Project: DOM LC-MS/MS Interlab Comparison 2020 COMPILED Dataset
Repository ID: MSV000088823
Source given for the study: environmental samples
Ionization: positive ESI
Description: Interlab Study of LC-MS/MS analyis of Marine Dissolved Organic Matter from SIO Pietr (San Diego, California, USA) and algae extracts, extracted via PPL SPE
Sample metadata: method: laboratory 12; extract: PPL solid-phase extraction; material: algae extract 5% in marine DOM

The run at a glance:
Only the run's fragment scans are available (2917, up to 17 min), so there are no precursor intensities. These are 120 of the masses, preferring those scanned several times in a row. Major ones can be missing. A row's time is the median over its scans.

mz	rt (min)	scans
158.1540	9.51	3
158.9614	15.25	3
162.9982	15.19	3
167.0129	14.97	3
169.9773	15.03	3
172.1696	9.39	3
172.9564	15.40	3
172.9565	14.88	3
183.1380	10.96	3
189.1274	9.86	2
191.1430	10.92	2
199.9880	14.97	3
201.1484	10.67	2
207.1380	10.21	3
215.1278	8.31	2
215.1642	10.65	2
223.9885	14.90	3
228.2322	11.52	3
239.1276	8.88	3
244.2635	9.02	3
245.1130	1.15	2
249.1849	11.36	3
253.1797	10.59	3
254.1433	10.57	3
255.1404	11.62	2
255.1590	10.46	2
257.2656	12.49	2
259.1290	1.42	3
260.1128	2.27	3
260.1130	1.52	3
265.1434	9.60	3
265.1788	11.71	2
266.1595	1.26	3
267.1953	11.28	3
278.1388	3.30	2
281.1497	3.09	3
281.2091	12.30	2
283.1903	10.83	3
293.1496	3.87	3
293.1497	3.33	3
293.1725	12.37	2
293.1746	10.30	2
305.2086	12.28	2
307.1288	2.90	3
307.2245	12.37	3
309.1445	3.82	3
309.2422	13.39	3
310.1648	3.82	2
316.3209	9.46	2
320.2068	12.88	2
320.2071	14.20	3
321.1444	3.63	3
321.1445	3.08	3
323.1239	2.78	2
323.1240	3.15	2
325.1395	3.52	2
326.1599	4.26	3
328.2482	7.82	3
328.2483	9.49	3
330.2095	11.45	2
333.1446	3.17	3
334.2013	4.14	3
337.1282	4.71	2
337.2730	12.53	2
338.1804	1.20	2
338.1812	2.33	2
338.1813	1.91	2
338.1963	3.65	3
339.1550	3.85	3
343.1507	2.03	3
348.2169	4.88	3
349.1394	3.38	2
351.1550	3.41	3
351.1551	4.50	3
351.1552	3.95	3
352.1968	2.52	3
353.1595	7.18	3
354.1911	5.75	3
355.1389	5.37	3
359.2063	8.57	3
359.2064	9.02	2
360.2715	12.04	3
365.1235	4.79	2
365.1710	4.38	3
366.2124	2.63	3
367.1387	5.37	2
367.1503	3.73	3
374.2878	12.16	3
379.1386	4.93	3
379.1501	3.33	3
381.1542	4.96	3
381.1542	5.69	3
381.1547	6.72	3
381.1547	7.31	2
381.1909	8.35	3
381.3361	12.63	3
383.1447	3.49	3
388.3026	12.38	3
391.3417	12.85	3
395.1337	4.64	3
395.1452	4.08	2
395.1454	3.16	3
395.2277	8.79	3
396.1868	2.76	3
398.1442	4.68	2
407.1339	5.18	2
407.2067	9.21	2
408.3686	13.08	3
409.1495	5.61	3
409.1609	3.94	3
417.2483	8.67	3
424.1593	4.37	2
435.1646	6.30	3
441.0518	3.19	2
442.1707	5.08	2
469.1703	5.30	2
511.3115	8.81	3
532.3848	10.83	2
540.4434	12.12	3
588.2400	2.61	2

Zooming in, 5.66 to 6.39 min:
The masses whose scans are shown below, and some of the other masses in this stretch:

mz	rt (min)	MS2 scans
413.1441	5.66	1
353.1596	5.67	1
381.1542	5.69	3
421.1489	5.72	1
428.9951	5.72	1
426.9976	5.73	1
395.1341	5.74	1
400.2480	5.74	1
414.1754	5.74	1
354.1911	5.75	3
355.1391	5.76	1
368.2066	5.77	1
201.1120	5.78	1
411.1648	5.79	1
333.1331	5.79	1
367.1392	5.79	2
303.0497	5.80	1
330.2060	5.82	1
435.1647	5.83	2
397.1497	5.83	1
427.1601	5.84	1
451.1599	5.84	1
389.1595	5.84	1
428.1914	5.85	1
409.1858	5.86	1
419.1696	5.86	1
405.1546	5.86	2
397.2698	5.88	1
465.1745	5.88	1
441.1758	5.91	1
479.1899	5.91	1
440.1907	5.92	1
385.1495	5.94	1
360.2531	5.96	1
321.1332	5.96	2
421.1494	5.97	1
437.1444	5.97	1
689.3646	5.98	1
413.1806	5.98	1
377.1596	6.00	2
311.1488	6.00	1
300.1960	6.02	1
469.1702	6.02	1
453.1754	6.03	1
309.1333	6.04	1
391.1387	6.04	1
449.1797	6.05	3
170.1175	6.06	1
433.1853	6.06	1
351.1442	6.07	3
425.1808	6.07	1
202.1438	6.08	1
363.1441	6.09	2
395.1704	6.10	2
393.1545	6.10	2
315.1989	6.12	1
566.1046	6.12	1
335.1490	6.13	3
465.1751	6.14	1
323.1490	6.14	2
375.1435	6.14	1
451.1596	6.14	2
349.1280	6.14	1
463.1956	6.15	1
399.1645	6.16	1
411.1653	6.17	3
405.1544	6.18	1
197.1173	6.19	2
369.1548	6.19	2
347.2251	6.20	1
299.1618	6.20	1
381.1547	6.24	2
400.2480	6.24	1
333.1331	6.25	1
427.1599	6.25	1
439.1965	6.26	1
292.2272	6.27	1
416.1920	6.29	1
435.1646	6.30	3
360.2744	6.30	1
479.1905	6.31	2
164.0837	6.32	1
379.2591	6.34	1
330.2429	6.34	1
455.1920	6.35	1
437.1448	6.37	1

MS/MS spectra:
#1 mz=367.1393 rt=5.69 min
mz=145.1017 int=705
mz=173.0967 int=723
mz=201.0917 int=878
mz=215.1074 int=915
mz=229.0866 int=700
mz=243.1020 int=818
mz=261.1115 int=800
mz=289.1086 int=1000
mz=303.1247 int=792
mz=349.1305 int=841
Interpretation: Losses from the precursor: H2O to 349.1305, CH2O2 + H2O to 303.1247. Peaks explained: 349.1305 C18H21O7+, 289.1086 C16H17O5+, 215.1074 C14H15O2+, 201.0917 C13H13O2+. C18H23O8+; most likely C18H22O8 as [M+H]+. No structure assigned.

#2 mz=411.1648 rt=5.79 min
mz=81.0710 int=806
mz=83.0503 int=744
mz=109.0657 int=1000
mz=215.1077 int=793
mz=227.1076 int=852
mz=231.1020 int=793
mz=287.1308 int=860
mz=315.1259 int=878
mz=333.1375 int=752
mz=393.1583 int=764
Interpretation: Assigned product ions: 315.1259 C18H19O5+, 287.1308 C17H19O4+, 109.0657 C7H9O+. C20H27O9+; most likely C20H26O9 as [M+H]+. No structure assigned.

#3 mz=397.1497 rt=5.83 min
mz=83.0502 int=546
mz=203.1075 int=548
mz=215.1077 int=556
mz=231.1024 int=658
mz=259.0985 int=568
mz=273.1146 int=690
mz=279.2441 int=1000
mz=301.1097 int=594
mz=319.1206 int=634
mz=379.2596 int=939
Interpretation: Fragment formulas: 319.1206 C17H19O6+, 301.1097 C17H17O5+, 273.1146 C16H17O4+, 231.1024 C14H15O3+. C19H25O9+; most likely C19H24O9 as [M+H]+. No structure assigned.

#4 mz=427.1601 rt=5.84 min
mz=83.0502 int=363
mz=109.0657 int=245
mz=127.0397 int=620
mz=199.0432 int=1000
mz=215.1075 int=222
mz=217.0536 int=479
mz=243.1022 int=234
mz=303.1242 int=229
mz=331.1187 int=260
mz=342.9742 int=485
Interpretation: Fragment formulas: 127.0397 C6H7O3+, 83.0502 C5H7O+. C20H27O10+; most likely C20H26O10 as [M+H]+. No structure assigned.

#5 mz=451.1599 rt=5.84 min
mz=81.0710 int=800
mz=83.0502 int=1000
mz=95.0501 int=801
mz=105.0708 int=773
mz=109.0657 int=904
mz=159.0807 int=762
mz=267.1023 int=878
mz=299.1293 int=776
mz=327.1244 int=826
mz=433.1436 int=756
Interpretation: Assigned product ions: 109.0657 C7H9O+, 83.0502 C5H7O+. C22H27O10+; most likely C22H26O10 as [M+H]+. No structure assigned.

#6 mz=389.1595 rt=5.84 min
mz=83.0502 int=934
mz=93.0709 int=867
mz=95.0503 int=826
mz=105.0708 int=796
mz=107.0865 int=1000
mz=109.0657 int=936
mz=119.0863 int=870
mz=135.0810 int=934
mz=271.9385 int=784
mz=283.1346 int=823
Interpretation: Assigned ions: 109.0657 C7H9O+, 107.0865 C8H11+, 83.0502 C5H7O+. C21H25O7+; most likely C21H24O7 as [M+H]+. No structure assigned.

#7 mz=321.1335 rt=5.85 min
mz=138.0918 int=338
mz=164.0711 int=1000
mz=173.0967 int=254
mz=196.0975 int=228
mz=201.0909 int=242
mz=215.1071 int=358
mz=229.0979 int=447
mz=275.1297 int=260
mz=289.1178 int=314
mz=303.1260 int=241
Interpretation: Losses from the precursor: H2O to 303.1260, CH2O2 to 275.1297. Fragment formulas: 275.1297 C16H19O4+, 173.0967 C12H13O+. C17H21O6+; most likely C17H20O6 as [M+H]+. No structure assigned.

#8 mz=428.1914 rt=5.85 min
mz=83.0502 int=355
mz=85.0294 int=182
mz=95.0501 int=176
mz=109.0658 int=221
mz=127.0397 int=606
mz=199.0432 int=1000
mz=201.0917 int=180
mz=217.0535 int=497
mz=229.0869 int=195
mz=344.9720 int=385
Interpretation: Assigned product ions: 229.0869 C14H13O3+, 127.0397 C6H7O3+, 109.0658 C7H9O+, 83.0502 C5H7O+. Ion formula C20H30NO9+; adduct and structure open.

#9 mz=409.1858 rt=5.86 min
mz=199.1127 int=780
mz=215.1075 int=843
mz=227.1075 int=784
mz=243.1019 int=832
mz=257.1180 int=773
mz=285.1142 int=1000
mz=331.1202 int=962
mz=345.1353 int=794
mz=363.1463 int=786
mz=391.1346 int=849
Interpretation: Losses from the precursor: C2H6O to 363.1463. Peaks explained: 345.1353 C19H21O6+, 331.1202 C18H19O6+, 215.1075 C14H15O2+. C21H29O8+; most likely C21H28O8 as [M+H]+. No structure assigned.

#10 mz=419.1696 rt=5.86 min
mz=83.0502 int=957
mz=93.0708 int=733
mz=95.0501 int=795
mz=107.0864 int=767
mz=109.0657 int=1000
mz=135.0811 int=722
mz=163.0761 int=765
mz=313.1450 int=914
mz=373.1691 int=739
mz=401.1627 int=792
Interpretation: Assigned product ions: 401.1627 C22H25O7+, 313.1450 C19H21O4+, 109.0657 C7H9O+, 107.0864 C8H11+, 95.0501 C6H7O+, 83.0502 C5H7O+. Ion formula C22H27O8+; adduct and structure open.

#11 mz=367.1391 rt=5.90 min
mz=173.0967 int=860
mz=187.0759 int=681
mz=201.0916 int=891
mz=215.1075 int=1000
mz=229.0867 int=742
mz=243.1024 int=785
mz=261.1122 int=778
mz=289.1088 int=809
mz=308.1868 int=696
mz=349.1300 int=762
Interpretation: Peaks explained: 349.1300 C18H21O7+, 289.1088 C16H17O5+, 243.1024 C15H15O3+, 215.1075 C14H15O2+, 201.0916 C13H13O2+, 173.0967 C12H13O+. C18H23O8+; most likely C18H22O8 as [M+H]+. No structure assigned.

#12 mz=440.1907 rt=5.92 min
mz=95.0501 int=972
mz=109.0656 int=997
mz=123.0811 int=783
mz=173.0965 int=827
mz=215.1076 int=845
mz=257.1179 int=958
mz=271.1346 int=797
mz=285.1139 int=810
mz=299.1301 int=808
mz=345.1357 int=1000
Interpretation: Assigned ions: 345.1357 C19H21O6+, 299.1301 C18H19O4+, 215.1076 C14H15O2+, 173.0965 C12H13O+, 109.0656 C7H9O+, 95.0501 C6H7O+. C21H30NO9+; most likely C21H26O9 as [M+NH4]+. No structure assigned.

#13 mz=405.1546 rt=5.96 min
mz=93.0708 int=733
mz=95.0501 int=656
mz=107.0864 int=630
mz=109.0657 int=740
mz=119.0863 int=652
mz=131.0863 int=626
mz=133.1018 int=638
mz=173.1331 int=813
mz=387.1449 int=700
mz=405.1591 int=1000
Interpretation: Fragments: 173.1331 C13H17+, 109.0657 C7H9O+, 93.0708 C7H9+. C21H25O8+; most likely C21H24O8 as [M+H]+. No structure assigned.

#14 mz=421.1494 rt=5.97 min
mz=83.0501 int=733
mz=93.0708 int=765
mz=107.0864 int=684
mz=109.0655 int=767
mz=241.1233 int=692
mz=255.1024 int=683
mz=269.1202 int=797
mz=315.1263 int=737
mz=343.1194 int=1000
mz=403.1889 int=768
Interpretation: Assigned product ions: 343.1194 C19H19O6+, 109.0655 C7H9O+, 93.0708 C7H9+, 83.0501 C5H7O+. C21H25O9+; most likely C21H24O9 as [M+H]+. No structure assigned.

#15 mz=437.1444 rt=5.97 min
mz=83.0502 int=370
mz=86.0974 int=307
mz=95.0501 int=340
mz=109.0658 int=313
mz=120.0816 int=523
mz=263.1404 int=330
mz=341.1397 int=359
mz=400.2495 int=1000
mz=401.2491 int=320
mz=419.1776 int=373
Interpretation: Low-mass fragments fit 120.0816 C8H10N+, 109.0658 C7H9O+, 95.0501 C6H7O+, 86.0974 C5H12N+, 83.0502 C5H7O+. Often a marker: 120.0816 (phenylalanine immonium), 86.0974 (leucine or isoleucine immonium); isomers are possible.

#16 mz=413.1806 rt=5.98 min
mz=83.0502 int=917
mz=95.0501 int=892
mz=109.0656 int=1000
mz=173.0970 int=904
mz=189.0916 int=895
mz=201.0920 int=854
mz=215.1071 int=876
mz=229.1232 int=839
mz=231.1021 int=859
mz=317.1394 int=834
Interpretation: Assigned product ions: 189.0916 C12H13O2+, 173.0970 C12H13O+, 109.0656 C7H9O+, 83.0502 C5H7O+. C20H29O9+; most likely C20H28O9 as [M+H]+. No structure assigned.
Candidates for C20H28O9 [M+H]+, with the chance of each:
- COC1C2OC(=O)C(C2(O)C(C)C)C2(O)C3OC3C3(CC(C(C)O)C(=O)O3)C12C (in silico): 0.12
- COC1C2OC(=O)C(C2C(C)(C)O)C2(O)C3OC3C3(CC(C(C)O)C(=O)O3)C12C: 0.07
- COC1C(O)C2C(=C3C(O)C(O)C4(CC(C(C)O)C(=O)O4)C31C)C(=O)OC2(C)C: 0.06
- something else: 0.75

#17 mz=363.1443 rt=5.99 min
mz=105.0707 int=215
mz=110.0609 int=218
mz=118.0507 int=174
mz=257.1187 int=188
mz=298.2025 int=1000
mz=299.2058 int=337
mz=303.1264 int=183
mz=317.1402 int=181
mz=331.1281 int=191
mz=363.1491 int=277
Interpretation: Losses from the precursor: CH2O2 to 317.1402, C2H4O2 to 303.1264. Peaks explained: 257.1187 C16H17O3+, 105.0707 C8H9+. C19H23O7+; most likely C19H22O7 as [M+H]+. No structure assigned.
Candidates for C19H22O7 [M+H]+, with the chance of each:
- Nagilactone C, CC(C)c1oc(=O)cc2c1C(O)C1OC(=O)C3(C)C(O)C4OC4C2(C)C13: 0.14
- something else: 0.86

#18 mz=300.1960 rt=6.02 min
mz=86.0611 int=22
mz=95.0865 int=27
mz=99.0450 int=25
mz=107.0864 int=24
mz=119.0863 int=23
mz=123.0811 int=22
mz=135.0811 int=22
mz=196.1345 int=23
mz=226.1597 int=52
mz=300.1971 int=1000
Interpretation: Assigned product ions: 226.1597 C16H20N+, 196.1345 C11H18NO2+, 119.0863 C9H11+, 107.0864 C8H11+, 99.0450 C5H7O2+, 95.0865 C7H11+. Ion formula C19H26NO2+; adduct and structure open.

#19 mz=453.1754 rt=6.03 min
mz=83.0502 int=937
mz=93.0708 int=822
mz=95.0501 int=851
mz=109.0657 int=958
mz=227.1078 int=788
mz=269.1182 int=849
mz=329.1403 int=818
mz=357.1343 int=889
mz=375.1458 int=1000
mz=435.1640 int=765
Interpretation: Fragments: 375.1458 C20H23O7+, 109.0657 C7H9O+, 83.0502 C5H7O+. C22H29O10+; most likely C22H28O10 as [M+H]+. No structure assigned.

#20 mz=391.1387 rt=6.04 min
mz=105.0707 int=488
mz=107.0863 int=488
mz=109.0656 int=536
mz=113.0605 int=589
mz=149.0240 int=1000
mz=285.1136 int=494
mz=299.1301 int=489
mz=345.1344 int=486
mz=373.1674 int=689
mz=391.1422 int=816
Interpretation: Fragments: 149.0240 C8H5O3+, 113.0605 C6H9O2+. Ion formula C20H23O8+; adduct and structure open.

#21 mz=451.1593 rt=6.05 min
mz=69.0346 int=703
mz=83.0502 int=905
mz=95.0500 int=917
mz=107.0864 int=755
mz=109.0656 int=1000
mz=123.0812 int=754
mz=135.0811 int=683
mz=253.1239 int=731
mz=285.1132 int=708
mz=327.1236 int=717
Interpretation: Peaks explained: 109.0656 C7H9O+, 95.0500 C6H7O+, 83.0502 C5H7O+. C22H27O10+; most likely C22H26O10 as [M+H]+. No structure assigned.

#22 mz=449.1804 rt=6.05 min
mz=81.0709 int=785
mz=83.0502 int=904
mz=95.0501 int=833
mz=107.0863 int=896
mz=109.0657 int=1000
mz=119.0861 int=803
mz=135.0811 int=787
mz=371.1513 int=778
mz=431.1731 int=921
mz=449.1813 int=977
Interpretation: Losses from the precursor: H2O to 431.1731. Peaks explained: 431.1731 C23H27O8+, 109.0657 C7H9O+, 83.0502 C5H7O+. C23H29O9+; most likely C23H28O9 as [M+H]+. No structure assigned.

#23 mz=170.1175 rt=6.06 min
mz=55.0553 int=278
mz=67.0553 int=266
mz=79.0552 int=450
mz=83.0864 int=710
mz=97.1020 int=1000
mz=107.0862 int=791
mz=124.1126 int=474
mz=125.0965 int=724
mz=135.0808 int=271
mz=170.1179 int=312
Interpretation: Assigned product ions: 125.0965 C8H13O+, 107.0862 C8H11+, 97.1020 C7H13+. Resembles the [M+H-H2O]+ spectrum of Azelaic acid (O=C(O)CCCCCCCC(=O)O, m/z 171.1016); the precursor differs by +HN -O. That gives C9H16NO2+. The scaffold is a hypothesis.

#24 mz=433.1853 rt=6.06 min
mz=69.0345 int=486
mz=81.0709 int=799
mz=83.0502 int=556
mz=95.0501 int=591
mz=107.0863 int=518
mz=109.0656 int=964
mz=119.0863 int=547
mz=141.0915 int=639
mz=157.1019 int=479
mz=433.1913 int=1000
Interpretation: Fragments: 141.0915 C8H13O2+, 109.0656 C7H9O+, 81.0709 C6H9+. Ion formula C23H29O8+; adduct and structure open.

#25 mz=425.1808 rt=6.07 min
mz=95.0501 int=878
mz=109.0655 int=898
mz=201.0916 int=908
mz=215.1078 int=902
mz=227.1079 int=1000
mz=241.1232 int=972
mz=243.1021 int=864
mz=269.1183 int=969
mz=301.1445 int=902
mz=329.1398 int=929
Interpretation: Ion formula C21H29O9+; adduct and structure open.

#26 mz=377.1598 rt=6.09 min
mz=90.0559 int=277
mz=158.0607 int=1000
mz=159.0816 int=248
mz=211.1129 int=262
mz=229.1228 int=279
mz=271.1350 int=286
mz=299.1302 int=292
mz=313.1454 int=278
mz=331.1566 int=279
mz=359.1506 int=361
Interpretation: Losses from the precursor: CH2O2 to 331.1566, CH2O2 + H2O to 313.1454. Low-mass fragments fit 90.0559 C3H8NO2+.

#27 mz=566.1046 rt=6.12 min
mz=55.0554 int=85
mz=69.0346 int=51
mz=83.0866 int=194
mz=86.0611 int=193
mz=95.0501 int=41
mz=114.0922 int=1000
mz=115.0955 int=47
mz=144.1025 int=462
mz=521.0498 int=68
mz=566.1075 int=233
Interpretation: Low-mass fragments fit 144.1025 C7H14NO2+, 114.0922 C6H12NO+, 86.0611 C4H8NO+, 83.0866 C6H11+.

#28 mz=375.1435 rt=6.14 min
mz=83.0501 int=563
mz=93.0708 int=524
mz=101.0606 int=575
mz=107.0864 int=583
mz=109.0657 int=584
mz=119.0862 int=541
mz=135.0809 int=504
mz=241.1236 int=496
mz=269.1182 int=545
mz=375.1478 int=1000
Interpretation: Assigned ions: 109.0657 C7H9O+, 107.0864 C8H11+, 101.0606 C5H9O2+. C20H23O7+; most likely C20H22O7 as [M+H]+. No structure assigned.
Candidates for C20H22O7 [M+H]+, with the chance of each:
- Saudin, CC1C(=O)OC23CCC4(C)C(=O)OCC45OC(c4ccoc4)(CC1C25C)O3: 0.08
- CC1CC23OC2(C1=O)C1C(C2(C)OC23)C23OC2(CCC12CO2)OC(=O)C3C: 0.04
- Tinosporide, CC12CC(c3ccoc3)OC(=O)C1CCC1(C)C2C2OC(=O)C1(O)C1OC21: 0.04
- something else: 0.84

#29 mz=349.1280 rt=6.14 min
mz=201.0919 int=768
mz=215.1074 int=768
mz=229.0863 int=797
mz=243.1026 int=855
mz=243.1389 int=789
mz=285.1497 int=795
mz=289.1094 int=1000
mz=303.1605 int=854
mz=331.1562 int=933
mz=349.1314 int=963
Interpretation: Losses from the precursor: C2H4O2 to 289.1094. Assigned ions: 289.1094 C16H17O5+, 243.1389 C16H19O2+, 243.1026 C15H15O3+, 201.0919 C13H13O2+. Tentative composition C18H21O7+.

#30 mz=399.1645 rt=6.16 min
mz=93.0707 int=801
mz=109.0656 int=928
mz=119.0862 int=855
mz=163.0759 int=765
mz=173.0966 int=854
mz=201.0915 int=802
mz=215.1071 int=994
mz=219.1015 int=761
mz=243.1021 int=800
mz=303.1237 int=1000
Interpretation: Peaks explained: 173.0966 C12H13O+, 119.0862 C9H11+, 109.0656 C7H9O+. Ion formula C19H27O9+; adduct and structure open.

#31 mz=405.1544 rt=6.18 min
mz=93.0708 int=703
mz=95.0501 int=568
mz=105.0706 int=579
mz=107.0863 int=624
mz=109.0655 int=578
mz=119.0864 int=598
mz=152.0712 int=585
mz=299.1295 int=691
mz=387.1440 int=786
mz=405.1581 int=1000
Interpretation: Assigned product ions: 299.1295 C18H19O4+, 119.0864 C9H11+, 107.0863 C8H11+, 93.0708 C7H9+. C21H25O8+; most likely C21H24O8 as [M+H]+. No structure assigned.

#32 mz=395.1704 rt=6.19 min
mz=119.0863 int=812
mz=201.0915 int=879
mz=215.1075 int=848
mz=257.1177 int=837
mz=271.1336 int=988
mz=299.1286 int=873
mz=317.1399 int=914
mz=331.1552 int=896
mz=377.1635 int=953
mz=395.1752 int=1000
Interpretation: Losses from the precursor: H2O to 377.1635, C6H12O6 to 215.1075. Fragments: 317.1399 C18H21O5+, 201.0915 C13H13O2+. C20H27O8+; most likely C20H26O8 as [M+H]+. No structure assigned.

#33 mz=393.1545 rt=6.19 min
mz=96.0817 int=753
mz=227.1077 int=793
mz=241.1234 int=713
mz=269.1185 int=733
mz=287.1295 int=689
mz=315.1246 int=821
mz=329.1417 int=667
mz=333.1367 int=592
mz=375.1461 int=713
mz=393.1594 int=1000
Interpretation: Losses from the precursor: H2O to 375.1461, C2H4O2 to 333.1367, CH2O2 + H2O to 329.1417. Fragment formulas: 375.1461 C20H23O7+, 315.1246 C18H19O5+, 287.1295 C17H19O4+, 269.1185 C17H17O3+, 241.1234 C16H17O2+, 227.1077 C15H15O2+. C20H25O8+; most likely C20H24O8 as [M+H]+. No structure assigned.

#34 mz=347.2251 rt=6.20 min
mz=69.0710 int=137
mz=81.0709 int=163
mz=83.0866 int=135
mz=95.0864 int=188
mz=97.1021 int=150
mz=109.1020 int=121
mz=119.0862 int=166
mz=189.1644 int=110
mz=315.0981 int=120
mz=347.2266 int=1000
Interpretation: Low-mass fragments fit 119.0862 C9H11+, 97.1021 C7H13+, 95.0864 C7H11+, 83.0866 C6H11+, 81.0709 C6H9+. Formula candidates: C18H35O4S+, score 0.21.

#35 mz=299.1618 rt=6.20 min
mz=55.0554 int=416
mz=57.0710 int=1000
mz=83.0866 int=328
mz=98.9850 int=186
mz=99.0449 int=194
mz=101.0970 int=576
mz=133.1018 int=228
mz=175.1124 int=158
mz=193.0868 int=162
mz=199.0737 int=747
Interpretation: Assigned ions: 199.0737 C6H16O5P+, 101.0970 C6H13O+, 57.0710 C4H9+, 55.0554 C4H7+. [M+H]+ of C12H27O6P; probably Bis(2-butoxyethyl) hydrogen phosphate, CCCCOCCOP(=O)(O)OCCOCCCC or a near isomer. Class: Organic phosphoric acids and derivatives.
Candidates for C12H27O6P [M+H]+, with the chance of each:
- Bis(2-butoxyethyl) hydrogen phosphate, CCCCOCCOP(=O)(O)OCCOCCCC: 0.44
- something else: 0.56

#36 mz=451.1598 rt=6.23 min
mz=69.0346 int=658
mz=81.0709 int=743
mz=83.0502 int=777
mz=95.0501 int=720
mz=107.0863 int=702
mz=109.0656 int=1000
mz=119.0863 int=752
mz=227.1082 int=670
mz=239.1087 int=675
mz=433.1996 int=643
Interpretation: Assigned product ions: 119.0863 C9H11+, 109.0656 C7H9O+, 83.0502 C5H7O+, 81.0709 C6H9+. C22H27O10+; most likely C22H26O10 as [M+H]+. No structure assigned.

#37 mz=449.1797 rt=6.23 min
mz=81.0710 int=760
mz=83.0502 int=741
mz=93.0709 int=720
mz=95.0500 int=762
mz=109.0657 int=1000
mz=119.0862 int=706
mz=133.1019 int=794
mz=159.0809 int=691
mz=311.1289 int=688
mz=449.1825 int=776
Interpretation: Peaks explained: 109.0657 C7H9O+, 95.0500 C6H7O+. C23H29O9+; most likely C23H28O9 as [M+H]+. No structure assigned.

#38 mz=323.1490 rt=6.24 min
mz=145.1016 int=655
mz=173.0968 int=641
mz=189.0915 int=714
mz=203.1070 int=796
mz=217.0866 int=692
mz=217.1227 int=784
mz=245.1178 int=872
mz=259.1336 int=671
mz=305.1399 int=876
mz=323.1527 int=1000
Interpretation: Losses from the precursor: H2O to 305.1399. C17H23O6+; most likely C17H22O6 as [M+H]+. No structure assigned.

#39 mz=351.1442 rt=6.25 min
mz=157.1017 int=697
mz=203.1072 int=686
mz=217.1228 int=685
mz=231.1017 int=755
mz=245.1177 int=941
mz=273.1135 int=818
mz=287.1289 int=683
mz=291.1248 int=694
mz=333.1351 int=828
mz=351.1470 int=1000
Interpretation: Losses from the precursor: H2O to 333.1351, C2H4O2 to 291.1248. Fragments: 333.1351 C18H21O6+, 291.1248 C16H19O5+, 273.1135 C16H17O4+, 157.1017 C12H13+. C18H23O7+; most likely C18H22O7 as [M+H]+. No structure assigned.
Candidates for C18H22O7 [M+H]+, with the chance of each:
- CC1C(=O)OC2CC34C5CC(C(C)(C)C)C3C(=O)OC4(C(=O)O5)C21O: 0.15
- CC(C)C1OC(=O)C2=C1C(O)C1OC(=O)C3(C)C(O)C4OC4C2(C)C13: 0.08
- something else: 0.77

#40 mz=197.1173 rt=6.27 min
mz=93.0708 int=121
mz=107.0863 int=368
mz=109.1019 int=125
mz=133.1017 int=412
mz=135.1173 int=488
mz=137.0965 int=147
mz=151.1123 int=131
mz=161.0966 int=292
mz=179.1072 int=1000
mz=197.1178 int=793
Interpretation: Neutral losses: H2O (water) to 179.1072, H4O2 (two waters) to 161.0966. Putatively Loliolide (C11H16O3, [M+H]+): C1(=O)C=C2C(C)(C)CC(O)CC2(C)O1

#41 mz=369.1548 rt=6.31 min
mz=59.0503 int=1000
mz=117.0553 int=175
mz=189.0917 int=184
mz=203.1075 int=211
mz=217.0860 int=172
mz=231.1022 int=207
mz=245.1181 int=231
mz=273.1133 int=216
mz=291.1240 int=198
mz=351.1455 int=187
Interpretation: Peaks explained: 273.1133 C16H17O4+, 245.1181 C15H17O3+, 203.1075 C13H15O2+, 59.0503 C3H7O+. C18H25O8+; most likely C18H24O8 as [M+H]+. No structure assigned.

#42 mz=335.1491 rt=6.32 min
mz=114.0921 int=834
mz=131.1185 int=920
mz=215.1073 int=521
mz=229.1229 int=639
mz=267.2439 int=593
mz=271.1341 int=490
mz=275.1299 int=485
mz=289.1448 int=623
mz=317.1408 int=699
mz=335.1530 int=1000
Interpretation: Losses from the precursor: H2O to 317.1408, CH2O2 to 289.1448, C2H4O2 to 275.1299, CH2O2 + H2O to 271.1341. Assigned product ions: 317.1408 C18H21O5+, 289.1448 C17H21O4+, 275.1299 C16H19O4+, 271.1341 C17H19O3+, 215.1073 C14H15O2+. Tentative composition C18H23O6+.

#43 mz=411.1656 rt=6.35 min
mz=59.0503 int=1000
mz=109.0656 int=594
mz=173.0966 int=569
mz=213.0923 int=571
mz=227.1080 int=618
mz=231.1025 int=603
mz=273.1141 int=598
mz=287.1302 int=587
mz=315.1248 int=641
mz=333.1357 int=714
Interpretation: Assigned product ions: 333.1357 C18H21O6+, 59.0503 C3H7O+. C20H27O9+; most likely C20H26O9 as [M+H]+. No structure assigned.

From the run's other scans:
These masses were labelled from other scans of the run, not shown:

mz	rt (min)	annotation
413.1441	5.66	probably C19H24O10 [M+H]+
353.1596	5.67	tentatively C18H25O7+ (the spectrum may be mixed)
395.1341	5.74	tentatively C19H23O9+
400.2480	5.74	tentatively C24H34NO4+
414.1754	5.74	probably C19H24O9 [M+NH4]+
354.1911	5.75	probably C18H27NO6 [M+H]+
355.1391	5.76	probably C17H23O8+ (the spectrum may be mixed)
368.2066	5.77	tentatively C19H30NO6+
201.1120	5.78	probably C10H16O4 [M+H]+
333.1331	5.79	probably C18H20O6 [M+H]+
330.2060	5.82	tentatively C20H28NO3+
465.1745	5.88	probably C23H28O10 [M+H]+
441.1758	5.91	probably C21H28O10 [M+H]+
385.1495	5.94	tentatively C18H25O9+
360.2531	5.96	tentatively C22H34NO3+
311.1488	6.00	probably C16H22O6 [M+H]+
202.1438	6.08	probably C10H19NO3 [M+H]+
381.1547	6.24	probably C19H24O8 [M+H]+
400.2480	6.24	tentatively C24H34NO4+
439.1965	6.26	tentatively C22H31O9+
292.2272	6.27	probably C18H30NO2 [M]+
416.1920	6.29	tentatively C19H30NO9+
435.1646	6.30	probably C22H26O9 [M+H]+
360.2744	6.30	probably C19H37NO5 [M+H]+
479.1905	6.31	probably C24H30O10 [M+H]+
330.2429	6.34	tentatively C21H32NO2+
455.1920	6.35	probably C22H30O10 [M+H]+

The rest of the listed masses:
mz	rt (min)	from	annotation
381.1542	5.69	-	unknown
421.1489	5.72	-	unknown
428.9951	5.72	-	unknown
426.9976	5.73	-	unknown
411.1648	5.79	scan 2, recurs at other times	probably C20H26O9 [M+H]+ (perhaps background, or a peak's tail)
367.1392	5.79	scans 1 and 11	probably C18H22O8 [M+H]+
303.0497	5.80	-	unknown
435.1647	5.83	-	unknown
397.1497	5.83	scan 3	probably C19H24O9 [M+H]+
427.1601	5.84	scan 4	probably C20H26O10 [M+H]+
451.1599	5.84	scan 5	probably C22H26O10 [M+H]+
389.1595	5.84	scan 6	probably C21H24O7 [M+H]+
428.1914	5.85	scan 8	C20H30NO9+
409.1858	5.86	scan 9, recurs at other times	probably C21H28O8 [M+H]+ (perhaps background, or a peak's tail)
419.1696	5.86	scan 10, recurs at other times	C22H27O8+ (perhaps background, or a peak's tail)
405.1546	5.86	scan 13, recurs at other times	probably C21H24O8 [M+H]+ (perhaps background, or a peak's tail)
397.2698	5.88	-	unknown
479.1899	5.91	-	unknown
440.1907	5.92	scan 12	probably C21H26O9 [M+NH4]+
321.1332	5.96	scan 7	probably C17H20O6 [M+H]+
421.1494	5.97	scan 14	probably C21H24O9 [M+H]+
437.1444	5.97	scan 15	unknown
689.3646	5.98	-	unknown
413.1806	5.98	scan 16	probably C20H28O9 [M+H]+
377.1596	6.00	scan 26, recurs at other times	unknown (perhaps background, or a peak's tail)
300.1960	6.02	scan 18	C19H26NO2+
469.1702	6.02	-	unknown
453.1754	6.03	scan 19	probably C22H28O10 [M+H]+
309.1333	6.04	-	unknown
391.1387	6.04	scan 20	C20H23O8+
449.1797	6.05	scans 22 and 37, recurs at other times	probably C23H28O9 [M+H]+ (perhaps background, or a peak's tail)
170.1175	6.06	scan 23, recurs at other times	C9H16NO2+ (perhaps background, or a peak's tail)
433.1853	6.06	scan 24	C23H29O8+
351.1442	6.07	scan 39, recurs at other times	probably C18H22O7 [M+H]+ (perhaps background, or a peak's tail)
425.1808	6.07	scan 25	C21H29O9+
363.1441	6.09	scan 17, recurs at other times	probably C19H22O7 [M+H]+ (perhaps background, or a peak's tail)
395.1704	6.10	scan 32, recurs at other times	probably C20H26O8 [M+H]+ (perhaps background, or a peak's tail)
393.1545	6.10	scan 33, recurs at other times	probably C20H24O8 [M+H]+ (perhaps background, or a peak's tail)
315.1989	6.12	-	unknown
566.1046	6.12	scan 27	unknown
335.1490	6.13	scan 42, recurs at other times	tentatively C18H23O6+ (perhaps background, or a peak's tail)
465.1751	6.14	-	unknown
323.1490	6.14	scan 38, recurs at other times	probably C17H22O6 [M+H]+ (perhaps background, or a peak's tail)
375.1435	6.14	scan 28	probably C20H22O7 [M+H]+
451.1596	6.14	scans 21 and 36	probably C22H26O10 [M+H]+
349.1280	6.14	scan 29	tentatively C18H21O7+
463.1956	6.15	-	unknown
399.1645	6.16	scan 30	C19H27O9+
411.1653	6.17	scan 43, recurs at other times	probably C20H26O9 [M+H]+ (perhaps background, or a peak's tail)
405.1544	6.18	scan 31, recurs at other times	probably C21H24O8 [M+H]+ (perhaps background, or a peak's tail)
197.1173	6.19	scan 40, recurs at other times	putatively Loliolide, C11H16O3 [M+H]+ (perhaps background, or a peak's tail)
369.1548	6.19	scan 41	probably C18H24O8 [M+H]+
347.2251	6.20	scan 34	unknown
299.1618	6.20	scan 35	likely Bis(2-butoxyethyl) hydrogen phosphate or an isomer, C12H27O6P [M+H]+, usually a lab contaminant
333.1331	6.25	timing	probably [M+H-2H2O]+ of the molecule that gives 369.1548 (C18H24O8)
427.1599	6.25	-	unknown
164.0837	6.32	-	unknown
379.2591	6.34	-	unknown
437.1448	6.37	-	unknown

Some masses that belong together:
- At 6.19 min, 2 masses probably come from one molecule, C18H24O8: 369.1548 [M+H]+ and 333.1331 [M+H-2H2O]+.